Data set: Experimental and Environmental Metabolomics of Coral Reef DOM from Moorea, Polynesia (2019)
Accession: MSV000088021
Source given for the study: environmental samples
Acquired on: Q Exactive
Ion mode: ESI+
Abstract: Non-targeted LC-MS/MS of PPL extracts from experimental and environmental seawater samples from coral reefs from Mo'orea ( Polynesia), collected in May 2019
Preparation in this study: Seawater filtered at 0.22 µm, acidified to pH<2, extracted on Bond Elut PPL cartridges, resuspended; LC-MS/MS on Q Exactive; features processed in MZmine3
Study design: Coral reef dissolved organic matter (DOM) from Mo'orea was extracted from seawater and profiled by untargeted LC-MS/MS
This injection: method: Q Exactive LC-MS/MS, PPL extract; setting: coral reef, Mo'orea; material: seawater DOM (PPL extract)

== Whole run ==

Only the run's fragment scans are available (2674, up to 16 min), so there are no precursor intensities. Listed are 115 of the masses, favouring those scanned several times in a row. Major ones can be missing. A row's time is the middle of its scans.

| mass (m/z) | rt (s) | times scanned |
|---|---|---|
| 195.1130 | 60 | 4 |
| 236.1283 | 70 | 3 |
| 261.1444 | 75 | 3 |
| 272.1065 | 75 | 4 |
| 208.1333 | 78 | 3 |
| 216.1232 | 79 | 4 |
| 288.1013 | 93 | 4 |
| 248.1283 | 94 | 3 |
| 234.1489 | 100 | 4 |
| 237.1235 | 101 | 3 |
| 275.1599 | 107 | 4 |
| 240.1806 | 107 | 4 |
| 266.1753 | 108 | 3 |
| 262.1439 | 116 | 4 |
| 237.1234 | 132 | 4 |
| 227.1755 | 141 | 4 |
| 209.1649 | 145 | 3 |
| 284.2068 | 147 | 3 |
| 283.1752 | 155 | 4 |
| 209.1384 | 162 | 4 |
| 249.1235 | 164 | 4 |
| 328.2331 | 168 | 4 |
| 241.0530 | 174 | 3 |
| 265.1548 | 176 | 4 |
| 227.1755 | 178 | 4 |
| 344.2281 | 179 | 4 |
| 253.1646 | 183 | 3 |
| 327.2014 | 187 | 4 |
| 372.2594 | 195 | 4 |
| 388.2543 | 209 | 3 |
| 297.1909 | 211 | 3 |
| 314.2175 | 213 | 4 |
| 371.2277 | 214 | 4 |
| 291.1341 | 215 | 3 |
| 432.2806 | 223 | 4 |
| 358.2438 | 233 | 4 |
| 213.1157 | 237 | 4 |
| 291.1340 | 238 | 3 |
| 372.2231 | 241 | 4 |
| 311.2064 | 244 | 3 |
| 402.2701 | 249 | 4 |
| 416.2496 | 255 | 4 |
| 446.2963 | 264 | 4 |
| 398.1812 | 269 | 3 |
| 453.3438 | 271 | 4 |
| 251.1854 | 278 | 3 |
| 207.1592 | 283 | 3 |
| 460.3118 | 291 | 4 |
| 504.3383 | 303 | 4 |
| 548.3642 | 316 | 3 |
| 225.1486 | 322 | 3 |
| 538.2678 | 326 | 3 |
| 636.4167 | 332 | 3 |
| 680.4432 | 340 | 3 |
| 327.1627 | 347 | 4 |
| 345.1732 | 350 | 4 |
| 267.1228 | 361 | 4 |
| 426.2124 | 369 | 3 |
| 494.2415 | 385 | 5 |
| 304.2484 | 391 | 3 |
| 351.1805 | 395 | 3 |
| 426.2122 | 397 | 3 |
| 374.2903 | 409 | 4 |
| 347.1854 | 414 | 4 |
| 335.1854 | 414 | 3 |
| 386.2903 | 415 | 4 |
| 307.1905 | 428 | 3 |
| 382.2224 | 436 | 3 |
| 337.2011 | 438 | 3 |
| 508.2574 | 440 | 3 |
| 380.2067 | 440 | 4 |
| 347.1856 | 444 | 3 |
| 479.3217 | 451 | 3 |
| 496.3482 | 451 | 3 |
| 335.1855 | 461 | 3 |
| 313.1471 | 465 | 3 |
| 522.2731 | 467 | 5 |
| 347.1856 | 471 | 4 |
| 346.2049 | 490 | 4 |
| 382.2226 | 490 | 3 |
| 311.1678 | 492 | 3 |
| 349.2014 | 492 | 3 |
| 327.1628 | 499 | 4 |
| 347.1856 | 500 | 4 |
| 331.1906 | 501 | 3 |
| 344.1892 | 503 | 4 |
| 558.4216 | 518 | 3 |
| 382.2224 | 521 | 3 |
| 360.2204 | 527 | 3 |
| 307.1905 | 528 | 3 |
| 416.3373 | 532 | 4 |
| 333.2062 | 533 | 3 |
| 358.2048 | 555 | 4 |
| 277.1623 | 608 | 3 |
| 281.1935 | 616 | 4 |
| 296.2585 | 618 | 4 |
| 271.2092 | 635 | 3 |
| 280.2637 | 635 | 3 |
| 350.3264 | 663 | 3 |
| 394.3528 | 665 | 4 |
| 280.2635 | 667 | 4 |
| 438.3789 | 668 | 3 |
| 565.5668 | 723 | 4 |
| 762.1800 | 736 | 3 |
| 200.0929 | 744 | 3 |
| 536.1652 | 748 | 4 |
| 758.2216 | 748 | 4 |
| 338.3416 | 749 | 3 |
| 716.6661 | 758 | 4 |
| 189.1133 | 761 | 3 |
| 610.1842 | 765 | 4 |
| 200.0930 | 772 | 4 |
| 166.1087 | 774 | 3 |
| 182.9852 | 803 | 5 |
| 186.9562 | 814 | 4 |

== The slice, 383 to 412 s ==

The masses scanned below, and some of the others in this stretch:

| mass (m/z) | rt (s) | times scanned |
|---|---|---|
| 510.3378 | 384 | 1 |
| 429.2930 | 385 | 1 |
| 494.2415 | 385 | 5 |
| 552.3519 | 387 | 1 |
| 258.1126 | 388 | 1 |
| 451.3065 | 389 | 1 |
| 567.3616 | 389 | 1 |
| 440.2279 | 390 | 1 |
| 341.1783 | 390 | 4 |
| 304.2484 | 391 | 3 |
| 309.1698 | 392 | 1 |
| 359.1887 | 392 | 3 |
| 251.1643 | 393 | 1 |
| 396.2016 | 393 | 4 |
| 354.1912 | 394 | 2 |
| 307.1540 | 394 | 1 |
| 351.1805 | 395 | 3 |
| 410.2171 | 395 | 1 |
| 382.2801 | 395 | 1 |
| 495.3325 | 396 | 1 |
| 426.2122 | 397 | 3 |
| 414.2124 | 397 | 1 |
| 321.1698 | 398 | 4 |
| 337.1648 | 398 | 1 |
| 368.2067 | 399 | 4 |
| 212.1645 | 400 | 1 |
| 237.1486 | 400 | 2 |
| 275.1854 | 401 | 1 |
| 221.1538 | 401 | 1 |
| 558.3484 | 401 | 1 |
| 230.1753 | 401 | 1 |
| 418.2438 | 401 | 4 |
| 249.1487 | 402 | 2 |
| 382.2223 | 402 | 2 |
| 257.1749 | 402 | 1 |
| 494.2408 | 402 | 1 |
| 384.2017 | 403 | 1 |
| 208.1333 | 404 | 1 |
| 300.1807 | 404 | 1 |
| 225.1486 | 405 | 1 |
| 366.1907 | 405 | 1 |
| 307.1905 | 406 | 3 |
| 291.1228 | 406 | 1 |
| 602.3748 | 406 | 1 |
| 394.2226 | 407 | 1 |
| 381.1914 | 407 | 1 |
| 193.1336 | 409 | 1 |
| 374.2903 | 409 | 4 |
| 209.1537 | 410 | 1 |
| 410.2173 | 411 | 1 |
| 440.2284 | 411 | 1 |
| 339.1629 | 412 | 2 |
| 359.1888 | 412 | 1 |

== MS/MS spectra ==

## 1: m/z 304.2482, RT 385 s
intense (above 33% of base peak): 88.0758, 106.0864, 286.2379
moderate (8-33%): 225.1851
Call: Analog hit: a known compound | O=C(CCCCCCCCCO)N(CCO)CCO | [M+H]+ | delta +28.0313 | +C2H4. 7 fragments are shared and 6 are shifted. Ion C16H34NO4+, neutral C16H33NO4. The scaffold is a hypothesis.
Peak assignments: 88.0758 C4H10NO+; 106.0864 C4H12NO2+; 286.2379 C16H32NO3+

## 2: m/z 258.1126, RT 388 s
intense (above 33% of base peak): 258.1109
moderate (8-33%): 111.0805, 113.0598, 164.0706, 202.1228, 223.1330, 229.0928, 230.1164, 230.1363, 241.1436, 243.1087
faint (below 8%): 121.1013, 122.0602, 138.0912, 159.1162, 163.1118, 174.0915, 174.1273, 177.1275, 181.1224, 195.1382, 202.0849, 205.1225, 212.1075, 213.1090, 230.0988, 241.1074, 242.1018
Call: Precursor loses CH2O2 to 212.1075. By mass alone: 163.1118 C11H15O+, 138.0912 C8H12NO+, 122.0602 C7H8NO+, 113.0598 C6H9O2+, 111.0805 C7H11O+. No confident formula. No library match.

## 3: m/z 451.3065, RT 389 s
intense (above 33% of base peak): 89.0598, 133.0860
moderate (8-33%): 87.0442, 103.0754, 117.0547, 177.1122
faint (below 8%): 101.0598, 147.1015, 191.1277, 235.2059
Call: Ranked ion formulas (unconfirmed): C26H43O6+, score 0.54. If C26H43O6+: peaks explained: 235.2059 C16H27O+, 191.1277 C9H19O4+, 147.1015 C7H15O3+, 117.0547 C5H9O3+, 103.0754 C5H11O2+, 101.0598 C5H9O2+, 87.0442 C4H7O2+. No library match.

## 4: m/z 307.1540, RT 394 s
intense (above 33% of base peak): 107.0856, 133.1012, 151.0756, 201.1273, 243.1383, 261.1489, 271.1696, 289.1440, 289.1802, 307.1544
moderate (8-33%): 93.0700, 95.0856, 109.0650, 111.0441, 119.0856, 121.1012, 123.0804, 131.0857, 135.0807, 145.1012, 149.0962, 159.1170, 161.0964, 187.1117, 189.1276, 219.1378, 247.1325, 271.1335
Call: The ion is C17H23O5+.
Peak assignments: 93.0700 C7H9+; 95.0856 C7H11+; 107.0856 C8H11+; 109.0650 C7H9O+; 111.0441 C6H7O2+; 119.0856 C9H11+; 123.0804 C8H11O+; 131.0857 C10H11+; 133.1012 C10H13+; 135.0807 C9H11O+; 145.1012 C11H13+; 149.0962 C10H13O+; 151.0756 C9H11O2+; 159.1170 C12H15+; 161.0964 C11H13O+; 187.1117 C13H15O+; 189.1276 C13H17O+; 201.1273 C14H17O+; 219.1378 C14H19O2+; 243.1383 C16H19O2+; 247.1325 C15H19O3+; 261.1489 C16H21O3+; 271.1335 C17H19O3+; 289.1440 C17H21O4+; 307.1544 precursor

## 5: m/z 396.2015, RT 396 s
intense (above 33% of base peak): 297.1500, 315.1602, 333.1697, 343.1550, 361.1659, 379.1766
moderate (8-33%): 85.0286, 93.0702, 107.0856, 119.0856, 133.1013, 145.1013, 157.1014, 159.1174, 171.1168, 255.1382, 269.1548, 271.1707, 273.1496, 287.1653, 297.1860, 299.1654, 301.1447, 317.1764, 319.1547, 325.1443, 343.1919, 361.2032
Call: C20H30NO7+; most likely C20H26O7 as [M+NH4]+. No structure assigned.
Peak assignments: 85.0286 C4H5O2+; 93.0702 C7H9+; 107.0856 C8H11+; 119.0856 C9H11+; 133.1013 C10H13+; 145.1013 C11H13+; 157.1014 C12H13+; 159.1174 C12H15+; 171.1168 C13H15+; 255.1382 C17H19O2+; 269.1548 C18H21O2+; 273.1496 C17H21O3+; 287.1653 C18H23O3+; 299.1654 C19H23O3+; 301.1447 C18H21O4+; 315.1602 C19H23O4+; 319.1547 C18H23O5+; 325.1443 C20H21O4+; 333.1697 C19H25O5+; 343.1550 C20H23O5+; 361.1659 C20H25O6+; 379.1766 C20H27O7+

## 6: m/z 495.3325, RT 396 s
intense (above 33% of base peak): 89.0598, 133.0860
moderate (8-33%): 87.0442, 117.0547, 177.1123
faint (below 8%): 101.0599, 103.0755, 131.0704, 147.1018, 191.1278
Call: Ranked ion formulas (unconfirmed): C28H47O7+, score 0.78. If C28H47O7+: fragments: 191.1278 C9H19O4+, 147.1018 C7H15O3+, 131.0704 C6H11O3+, 117.0547 C5H9O3+, 103.0755 C5H11O2+, 101.0599 C5H9O2+, 87.0442 C4H7O2+. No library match.

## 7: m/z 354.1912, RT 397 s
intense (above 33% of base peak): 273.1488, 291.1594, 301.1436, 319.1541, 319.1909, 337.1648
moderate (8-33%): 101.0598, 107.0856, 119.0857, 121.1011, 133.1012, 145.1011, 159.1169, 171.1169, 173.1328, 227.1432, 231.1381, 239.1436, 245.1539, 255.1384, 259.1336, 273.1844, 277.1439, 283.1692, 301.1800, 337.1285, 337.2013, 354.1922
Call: C18H28NO6+; most likely C18H24O6 as [M+NH4]+. No structure assigned.
Peak assignments: 101.0598 C5H9O2+; 107.0856 C8H11+; 119.0857 C9H11+; 133.1012 C10H13+; 145.1011 C11H13+; 159.1169 C12H15+; 171.1169 C13H15+; 173.1328 C13H17+; 227.1432 C16H19O+; 231.1381 C15H19O2+; 239.1436 C17H19O+; 245.1539 C16H21O2+; 255.1384 C17H19O2+; 259.1336 C16H19O3+; 273.1488 C17H21O3+; 277.1439 C16H21O4+; 291.1594 C17H23O4+; 301.1436 C18H21O4+; 319.1541 C18H23O5+; 337.1648 C18H25O6+; 354.1922 precursor

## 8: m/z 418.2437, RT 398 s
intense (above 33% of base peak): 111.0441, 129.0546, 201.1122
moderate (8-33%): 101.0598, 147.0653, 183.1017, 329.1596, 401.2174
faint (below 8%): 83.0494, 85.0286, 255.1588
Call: The ion is C20H36NO8+.
Peak assignments: 83.0494 C5H7O+; 85.0286 C4H5O2+; 101.0598 C5H9O2+; 111.0441 C6H7O2+; 129.0546 C6H9O3+; 147.0653 C6H11O4+; 183.1017 C10H15O3+; 201.1122 C10H17O4+; 255.1588 C14H23O4+; 329.1596 C16H25O7+; 401.2174 C20H33O8+

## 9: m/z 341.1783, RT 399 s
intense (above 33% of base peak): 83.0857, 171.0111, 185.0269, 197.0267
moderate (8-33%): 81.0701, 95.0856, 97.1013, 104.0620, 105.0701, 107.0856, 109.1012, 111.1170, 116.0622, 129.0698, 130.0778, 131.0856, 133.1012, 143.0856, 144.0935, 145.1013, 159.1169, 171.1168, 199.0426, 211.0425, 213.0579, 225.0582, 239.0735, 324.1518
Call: Tentative composition C18H29O4S+.
Peak assignments: 81.0701 C6H9+; 83.0857 C6H11+; 95.0856 C7H11+; 97.1013 C7H13+; 104.0620 C8H8+•; 105.0701 C8H9+; 107.0856 C8H11+; 109.1012 C8H13+; 111.1170 C8H15+; 116.0622 C9H8+•; 129.0698 C10H9+; 130.0778 C10H10+•; 131.0856 C10H11+; 133.1012 C10H13+; 143.0856 C11H11+; 144.0935 C11H12+•; 145.1013 C11H13+; 159.1169 C12H15+; 171.0111 C7H7O3S+; 171.1168 C13H15+; 185.0269 C8H9O3S+; 197.0267 C9H9O3S+; 199.0426 C9H11O3S+; 211.0425 C10H11O3S+; 213.0579 C10H13O3S+; 225.0582 C11H13O3S+; 239.0735 C12H15O3S+

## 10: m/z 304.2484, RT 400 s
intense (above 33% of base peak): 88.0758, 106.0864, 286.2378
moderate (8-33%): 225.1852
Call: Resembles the [M+H]+ spectrum of a known compound (O=C(CCCCCCCCCO)N(CCO)CCO, m/z 276.2169); the precursor differs by +C2H4. (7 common, 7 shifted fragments) Ion C16H34NO4+, neutral C16H33NO4. Treat the relationship as a lead only.
Peak assignments: 88.0758 C4H10NO+; 106.0864 C4H12NO2+; 286.2378 C16H32NO3+

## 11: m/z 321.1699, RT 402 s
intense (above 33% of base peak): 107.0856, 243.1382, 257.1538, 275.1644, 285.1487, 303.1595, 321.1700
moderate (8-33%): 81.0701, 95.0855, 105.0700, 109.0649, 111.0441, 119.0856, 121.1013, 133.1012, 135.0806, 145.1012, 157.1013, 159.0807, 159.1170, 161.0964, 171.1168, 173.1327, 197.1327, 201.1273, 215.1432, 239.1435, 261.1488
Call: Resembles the [M+H]+ spectrum of Burrodin (C=C1C(=O)OC2CC(C)C3C(O)CC(=O)C3(C)CC12, m/z 265.1434); the precursor differs by +C3H4O. (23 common, 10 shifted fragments) Ion C18H25O5+, neutral C18H24O5. Treat the relationship as a lead only.
Peak assignments: 81.0701 C6H9+; 95.0855 C7H11+; 105.0700 C8H9+; 107.0856 C8H11+; 109.0649 C7H9O+; 111.0441 C6H7O2+; 119.0856 C9H11+; 133.1012 C10H13+; 135.0806 C9H11O+; 145.1012 C11H13+; 157.1013 C12H13+; 159.0807 C11H11O+; 159.1170 C12H15+; 161.0964 C11H13O+; 173.1327 C13H17+; 201.1273 C14H17O+; 215.1432 C15H19O+; 239.1435 C17H19O+; 243.1382 C16H19O2+; 257.1538 C17H21O2+; 261.1488 C16H21O3+; 275.1644 C17H23O3+; 285.1487 C18H21O3+; 303.1595 C18H23O4+; 321.1700 precursor

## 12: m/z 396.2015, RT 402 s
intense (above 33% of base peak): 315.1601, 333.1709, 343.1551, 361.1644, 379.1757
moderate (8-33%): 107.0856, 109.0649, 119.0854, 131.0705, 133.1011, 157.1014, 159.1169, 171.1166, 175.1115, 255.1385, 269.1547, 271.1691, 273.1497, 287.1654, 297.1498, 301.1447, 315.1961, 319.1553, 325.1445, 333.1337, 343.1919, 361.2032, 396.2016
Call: C20H30NO7+; most likely C20H26O7 as [M+NH4]+. No structure assigned.
Peak assignments: 107.0856 C8H11+; 109.0649 C7H9O+; 119.0854 C9H11+; 131.0705 C6H11O3+; 133.1011 C10H13+; 157.1014 C12H13+; 159.1169 C12H15+; 171.1166 C13H15+; 175.1115 C12H15O+; 255.1385 C17H19O2+; 269.1547 C18H21O2+; 271.1691 C18H23O2+; 273.1497 C17H21O3+; 301.1447 C18H21O4+; 315.1601 C19H23O4+; 319.1553 C18H23O5+; 325.1445 C20H21O4+; 333.1337 C18H21O6+; 333.1709 C19H25O5+; 343.1551 C20H23O5+; 361.1644 C20H25O6+; 379.1757 C20H27O7+; 396.2016 precursor

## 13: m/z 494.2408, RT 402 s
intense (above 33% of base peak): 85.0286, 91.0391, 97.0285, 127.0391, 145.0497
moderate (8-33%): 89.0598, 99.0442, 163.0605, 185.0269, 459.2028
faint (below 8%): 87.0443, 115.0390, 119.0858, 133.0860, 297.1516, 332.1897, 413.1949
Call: C22H40NO9S+; most likely C22H36O9S as [M+NH4]+. No structure assigned.
Peak assignments: 85.0286 C4H5O2+; 87.0443 C4H7O2+; 89.0598 C4H9O2+; 91.0391 C3H7O3+; 97.0285 C5H5O2+; 99.0442 C5H7O2+; 115.0390 C5H7O3+; 119.0858 C9H11+; 127.0391 C6H7O3+; 133.0860 C6H13O3+; 145.0497 C6H9O4+; 163.0605 C6H11O5+; 185.0269 C8H9O3S+; 297.1516 C16H25O3S+; 332.1897 C16H30NO4S+
Possible structures for C22H36O9S [M+NH4]+ (probability): O=S(=O)(O)c1ccc(CCCCCCCCCCOC2OC(CO)C(O)C(O)C2O)cc1 (in silico) (10%); something else (90%)

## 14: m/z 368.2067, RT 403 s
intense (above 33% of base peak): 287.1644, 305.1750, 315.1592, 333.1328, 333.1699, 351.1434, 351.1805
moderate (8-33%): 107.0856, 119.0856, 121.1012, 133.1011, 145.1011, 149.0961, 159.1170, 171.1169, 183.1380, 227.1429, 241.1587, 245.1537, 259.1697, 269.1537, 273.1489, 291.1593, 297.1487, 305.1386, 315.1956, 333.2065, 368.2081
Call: C19H30NO6+; most likely C19H26O6 as [M+NH4]+. No structure assigned.
Peak assignments: 107.0856 C8H11+; 119.0856 C9H11+; 133.1011 C10H13+; 145.1011 C11H13+; 149.0961 C10H13O+; 159.1170 C12H15+; 171.1169 C13H15+; 183.1380 C11H19O2+; 227.1429 C16H19O+; 241.1587 C17H21O+; 245.1537 C16H21O2+; 259.1697 C17H23O2+; 269.1537 C18H21O2+; 273.1489 C17H21O3+; 287.1644 C18H23O3+; 291.1593 C17H23O4+; 297.1487 C19H21O3+; 305.1386 C17H21O5+; 305.1750 C18H25O4+; 315.1592 C19H23O4+; 333.1699 C19H25O5+; 351.1805 C19H27O6+; 368.2081 precursor

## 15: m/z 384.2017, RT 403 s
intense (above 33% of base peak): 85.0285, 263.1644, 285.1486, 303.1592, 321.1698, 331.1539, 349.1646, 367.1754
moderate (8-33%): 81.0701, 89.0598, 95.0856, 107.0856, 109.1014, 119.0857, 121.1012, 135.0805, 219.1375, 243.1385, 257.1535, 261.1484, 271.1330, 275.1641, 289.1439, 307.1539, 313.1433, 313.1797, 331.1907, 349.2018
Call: C19H30NO7+; most likely C19H26O7 as [M+NH4]+. No structure assigned.
Peak assignments: 81.0701 C6H9+; 85.0285 C4H5O2+; 89.0598 C4H9O2+; 95.0856 C7H11+; 107.0856 C8H11+; 109.1014 C8H13+; 119.0857 C9H11+; 135.0805 C9H11O+; 219.1375 C14H19O2+; 243.1385 C16H19O2+; 257.1535 C17H21O2+; 261.1484 C16H21O3+; 263.1644 C16H23O3+; 271.1330 C17H19O3+; 275.1641 C17H23O3+; 285.1486 C18H21O3+; 289.1439 C17H21O4+; 303.1592 C18H23O4+; 307.1539 C17H23O5+; 313.1433 C19H21O4+; 321.1698 C18H25O5+; 331.1539 C19H23O5+; 349.1646 C19H25O6+; 367.1754 C19H27O7+

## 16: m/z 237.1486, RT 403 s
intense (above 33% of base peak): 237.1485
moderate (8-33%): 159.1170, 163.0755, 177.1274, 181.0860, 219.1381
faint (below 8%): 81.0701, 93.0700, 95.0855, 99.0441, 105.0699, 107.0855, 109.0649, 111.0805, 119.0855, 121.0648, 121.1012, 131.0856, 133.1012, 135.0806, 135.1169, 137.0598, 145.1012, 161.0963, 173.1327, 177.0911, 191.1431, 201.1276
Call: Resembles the [M+H-H2O]+ spectrum of Walleminone (C=C1CC(O)C(O)C(C)C(=O)CC2C1CC2(C)C, m/z 235.1693); the precursor differs by +O -CH2. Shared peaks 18, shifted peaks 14. Ion formula C14H21O3+. Treat the relationship as a lead only.
Peak assignments: 81.0701 C6H9+; 93.0700 C7H9+; 95.0855 C7H11+; 105.0699 C8H9+; 107.0855 C8H11+; 109.0649 C7H9O+; 111.0805 C7H11O+; 119.0855 C9H11+; 121.0648 C8H9O+; 131.0856 C10H11+; 133.1012 C10H13+; 135.0806 C9H11O+; 135.1169 C10H15+; 137.0598 C8H9O2+; 145.1012 C11H13+; 159.1170 C12H15+; 161.0963 C11H13O+; 163.0755 C10H11O2+; 173.1327 C13H17+; 177.0911 C11H13O2+; 177.1274 C12H17O+; 181.0860 C10H13O3+; 191.1431 C13H19O+; 201.1276 C14H17O+; 219.1381 C14H19O2+; 237.1485 precursor

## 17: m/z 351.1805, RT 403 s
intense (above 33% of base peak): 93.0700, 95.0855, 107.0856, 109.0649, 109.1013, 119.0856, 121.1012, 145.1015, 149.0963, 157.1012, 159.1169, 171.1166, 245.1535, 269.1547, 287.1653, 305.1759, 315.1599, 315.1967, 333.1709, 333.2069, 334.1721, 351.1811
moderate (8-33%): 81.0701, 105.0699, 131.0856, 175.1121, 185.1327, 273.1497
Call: The ion is C19H27O6+.
Peak assignments: 81.0701 C6H9+; 93.0700 C7H9+; 95.0855 C7H11+; 105.0699 C8H9+; 107.0856 C8H11+; 109.0649 C7H9O+; 109.1013 C8H13+; 119.0856 C9H11+; 131.0856 C10H11+; 145.1015 C11H13+; 149.0963 C10H13O+; 157.1012 C12H13+; 159.1169 C12H15+; 171.1166 C13H15+; 175.1121 C12H15O+; 185.1327 C14H17+; 245.1535 C16H21O2+; 269.1547 C18H21O2+; 287.1653 C18H23O3+; 305.1759 C18H25O4+; 315.1599 C19H23O4+; 333.1709 C19H25O5+; 351.1811 precursor

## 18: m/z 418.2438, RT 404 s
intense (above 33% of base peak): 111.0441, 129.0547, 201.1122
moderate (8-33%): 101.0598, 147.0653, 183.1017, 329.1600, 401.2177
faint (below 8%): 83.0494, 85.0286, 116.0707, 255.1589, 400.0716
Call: The ion is C20H36NO8+.
Peak assignments: 83.0494 C5H7O+; 85.0286 C4H5O2+; 101.0598 C5H9O2+; 111.0441 C6H7O2+; 129.0547 C6H9O3+; 147.0653 C6H11O4+; 183.1017 C10H15O3+; 201.1122 C10H17O4+; 255.1589 C14H23O4+; 329.1600 C16H25O7+; 401.2177 C20H33O8+

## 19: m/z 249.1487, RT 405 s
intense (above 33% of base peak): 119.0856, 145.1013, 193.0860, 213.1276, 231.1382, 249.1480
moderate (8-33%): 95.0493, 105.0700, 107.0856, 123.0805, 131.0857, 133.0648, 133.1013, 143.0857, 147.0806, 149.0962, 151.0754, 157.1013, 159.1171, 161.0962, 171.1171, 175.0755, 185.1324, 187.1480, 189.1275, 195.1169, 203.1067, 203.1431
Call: C15H21O3+; most likely C15H20O3 as [M+H]+. No structure assigned.
Peak assignments: 95.0493 C6H7O+; 105.0700 C8H9+; 107.0856 C8H11+; 119.0856 C9H11+; 123.0805 C8H11O+; 131.0857 C10H11+; 133.0648 C9H9O+; 133.1013 C10H13+; 143.0857 C11H11+; 145.1013 C11H13+; 147.0806 C10H11O+; 149.0962 C10H13O+; 151.0754 C9H11O2+; 157.1013 C12H13+; 159.1171 C12H15+; 161.0962 C11H13O+; 171.1171 C13H15+; 175.0755 C11H11O2+; 185.1324 C14H17+; 187.1480 C14H19+; 189.1275 C13H17O+; 193.0860 C11H13O3+; 195.1169 C15H15+; 203.1067 C13H15O2+; 203.1431 C14H19O+; 213.1276 C15H17O+; 231.1382 C15H19O2+; 249.1480 precursor

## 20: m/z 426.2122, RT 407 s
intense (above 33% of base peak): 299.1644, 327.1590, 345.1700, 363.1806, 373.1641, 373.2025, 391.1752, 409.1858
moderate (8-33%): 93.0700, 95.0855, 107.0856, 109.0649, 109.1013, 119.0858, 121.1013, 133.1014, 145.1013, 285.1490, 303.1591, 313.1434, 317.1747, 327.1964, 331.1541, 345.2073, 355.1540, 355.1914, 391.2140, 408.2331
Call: C21H32NO8+; most likely C21H28O8 as [M+NH4]+. No structure assigned.
Peak assignments: 93.0700 C7H9+; 95.0855 C7H11+; 107.0856 C8H11+; 109.0649 C7H9O+; 109.1013 C8H13+; 119.0858 C9H11+; 133.1014 C10H13+; 145.1013 C11H13+; 285.1490 C18H21O3+; 299.1644 C19H23O3+; 303.1591 C18H23O4+; 313.1434 C19H21O4+; 317.1747 C19H25O4+; 327.1590 C20H23O4+; 331.1541 C19H23O5+; 345.1700 C20H25O5+; 355.1540 C21H23O5+; 363.1806 C20H27O6+; 373.1641 C21H25O6+; 391.1752 C21H27O7+; 409.1858 C21H29O8+

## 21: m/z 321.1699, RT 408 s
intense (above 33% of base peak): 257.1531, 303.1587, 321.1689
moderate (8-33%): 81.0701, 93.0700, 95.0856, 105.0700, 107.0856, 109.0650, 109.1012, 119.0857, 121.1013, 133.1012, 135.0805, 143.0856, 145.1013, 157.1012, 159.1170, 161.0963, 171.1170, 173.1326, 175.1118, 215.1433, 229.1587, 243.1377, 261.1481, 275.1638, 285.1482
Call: C18H25O5+; most likely C18H24O5 as [M+H]+. No structure assigned.
Peak assignments: 81.0701 C6H9+; 93.0700 C7H9+; 95.0856 C7H11+; 105.0700 C8H9+; 107.0856 C8H11+; 109.0650 C7H9O+; 109.1012 C8H13+; 119.0857 C9H11+; 133.1012 C10H13+; 135.0805 C9H11O+; 143.0856 C11H11+; 145.1013 C11H13+; 157.1012 C12H13+; 159.1170 C12H15+; 161.0963 C11H13O+; 171.1170 C13H15+; 173.1326 C13H17+; 175.1118 C12H15O+; 215.1433 C15H19O+; 229.1587 C16H21O+; 243.1377 C16H19O2+; 257.1531 C17H21O2+; 261.1481 C16H21O3+; 275.1638 C17H23O3+; 285.1482 C18H21O3+; 303.1587 C18H23O4+; 321.1689 precursor

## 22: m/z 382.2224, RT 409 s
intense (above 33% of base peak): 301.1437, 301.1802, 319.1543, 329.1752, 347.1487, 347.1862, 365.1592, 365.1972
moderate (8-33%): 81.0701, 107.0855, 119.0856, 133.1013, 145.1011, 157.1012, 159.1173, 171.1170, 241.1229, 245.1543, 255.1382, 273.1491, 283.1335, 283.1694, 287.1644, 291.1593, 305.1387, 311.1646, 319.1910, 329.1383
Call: C20H32NO6+; most likely C20H28O6 as [M+NH4]+. No structure assigned.
Peak assignments: 81.0701 C6H9+; 107.0855 C8H11+; 119.0856 C9H11+; 133.1013 C10H13+; 145.1011 C11H13+; 157.1012 C12H13+; 159.1173 C12H15+; 171.1170 C13H15+; 245.1543 C16H21O2+; 255.1382 C17H19O2+; 273.1491 C17H21O3+; 283.1335 C18H19O3+; 283.1694 C19H23O2+; 287.1644 C18H23O3+; 291.1593 C17H23O4+; 301.1437 C18H21O4+; 301.1802 C19H25O3+; 305.1387 C17H21O5+; 311.1646 C20H23O3+; 319.1543 C18H23O5+; 319.1910 C19H27O4+; 329.1752 C20H25O4+; 347.1862 C20H27O5+; 365.1972 C20H29O6+

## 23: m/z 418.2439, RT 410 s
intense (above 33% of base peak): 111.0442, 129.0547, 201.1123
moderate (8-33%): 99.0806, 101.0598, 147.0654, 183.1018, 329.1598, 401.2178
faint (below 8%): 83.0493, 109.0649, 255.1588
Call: The ion is C20H36NO8+.
Peak assignments: 83.0493 C5H7O+; 99.0806 C6H11O+; 101.0598 C5H9O2+; 109.0649 C7H9O+; 111.0442 C6H7O2+; 129.0547 C6H9O3+; 147.0654 C6H11O4+; 183.1018 C10H15O3+; 201.1123 C10H17O4+; 255.1588 C14H23O4+; 329.1598 C16H25O7+; 401.2178 C20H33O8+

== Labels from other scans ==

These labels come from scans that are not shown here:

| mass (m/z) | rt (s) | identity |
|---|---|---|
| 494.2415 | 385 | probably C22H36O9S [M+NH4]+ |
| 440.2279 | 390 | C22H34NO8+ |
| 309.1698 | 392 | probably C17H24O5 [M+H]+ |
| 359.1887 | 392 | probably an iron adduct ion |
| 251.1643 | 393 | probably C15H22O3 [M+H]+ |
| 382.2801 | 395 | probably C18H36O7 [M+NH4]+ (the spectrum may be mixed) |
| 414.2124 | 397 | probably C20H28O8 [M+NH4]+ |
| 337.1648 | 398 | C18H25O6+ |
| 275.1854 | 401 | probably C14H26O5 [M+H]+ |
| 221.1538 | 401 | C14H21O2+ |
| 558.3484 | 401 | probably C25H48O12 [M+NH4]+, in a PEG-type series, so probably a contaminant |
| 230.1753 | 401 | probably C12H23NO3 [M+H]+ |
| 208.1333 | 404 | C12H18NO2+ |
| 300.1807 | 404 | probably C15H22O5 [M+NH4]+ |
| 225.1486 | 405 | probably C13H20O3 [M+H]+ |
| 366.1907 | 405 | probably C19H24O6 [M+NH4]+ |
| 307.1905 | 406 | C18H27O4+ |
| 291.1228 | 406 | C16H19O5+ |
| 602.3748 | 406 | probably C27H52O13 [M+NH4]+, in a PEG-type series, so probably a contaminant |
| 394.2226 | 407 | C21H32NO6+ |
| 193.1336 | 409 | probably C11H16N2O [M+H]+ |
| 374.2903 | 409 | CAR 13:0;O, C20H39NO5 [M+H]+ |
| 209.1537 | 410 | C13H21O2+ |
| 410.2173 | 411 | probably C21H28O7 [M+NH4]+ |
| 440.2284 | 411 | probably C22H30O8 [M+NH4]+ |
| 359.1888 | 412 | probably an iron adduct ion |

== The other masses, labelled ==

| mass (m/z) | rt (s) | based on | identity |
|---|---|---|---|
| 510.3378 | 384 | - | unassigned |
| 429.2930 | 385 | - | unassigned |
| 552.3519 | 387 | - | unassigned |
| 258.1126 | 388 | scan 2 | unassigned |
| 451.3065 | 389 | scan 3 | unassigned |
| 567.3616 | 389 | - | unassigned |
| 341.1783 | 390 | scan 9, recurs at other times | tentatively C18H29O4S+ (perhaps background, or a peak's tail) |
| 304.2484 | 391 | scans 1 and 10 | probably C16H33NO4 [M+H]+ |
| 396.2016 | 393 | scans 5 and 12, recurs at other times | probably C20H26O7 [M+NH4]+ (perhaps background, or a peak's tail) |
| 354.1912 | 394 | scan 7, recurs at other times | probably C18H24O6 [M+NH4]+ (perhaps background, or a peak's tail) |
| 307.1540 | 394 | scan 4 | C17H23O5+ |
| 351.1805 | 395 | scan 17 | C19H27O6+ |
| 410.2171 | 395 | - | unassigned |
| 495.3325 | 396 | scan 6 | unassigned |
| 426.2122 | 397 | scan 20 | probably C21H28O8 [M+NH4]+ |
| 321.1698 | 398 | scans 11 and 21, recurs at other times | probably C18H24O5 [M+H]+ (perhaps background, or a peak's tail) |
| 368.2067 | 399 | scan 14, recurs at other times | probably C19H26O6 [M+NH4]+ (perhaps background, or a peak's tail) |
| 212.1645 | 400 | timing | probably [M+H-H2O]+ of the molecule that gives 230.1753 (C12H23NO3) |
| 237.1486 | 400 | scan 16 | C14H21O3+ |
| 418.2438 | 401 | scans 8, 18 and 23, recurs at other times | C20H36NO8+ (perhaps background, or a peak's tail) |
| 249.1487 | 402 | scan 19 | probably C15H20O3 [M+H]+ |
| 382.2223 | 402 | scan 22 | probably C20H28O6 [M+NH4]+ |
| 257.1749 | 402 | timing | probably [M+H-H2O]+ of the molecule that gives 275.1854 (C14H26O5) |
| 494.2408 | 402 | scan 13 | probably C22H36O9S [M+NH4]+ |
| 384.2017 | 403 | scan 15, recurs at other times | probably C19H26O7 [M+NH4]+ (perhaps background, or a peak's tail) |
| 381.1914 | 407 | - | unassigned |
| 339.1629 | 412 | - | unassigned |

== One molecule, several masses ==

- At 401 s, 2 masses probably come from one molecule, C14H26O5: 275.1854 [M+H]+ and 257.1749 [M+H-H2O]+.
- At 401 s, 2 masses probably come from one molecule, C12H23NO3: 230.1753 [M+H]+ and 212.1645 [M+H-H2O]+.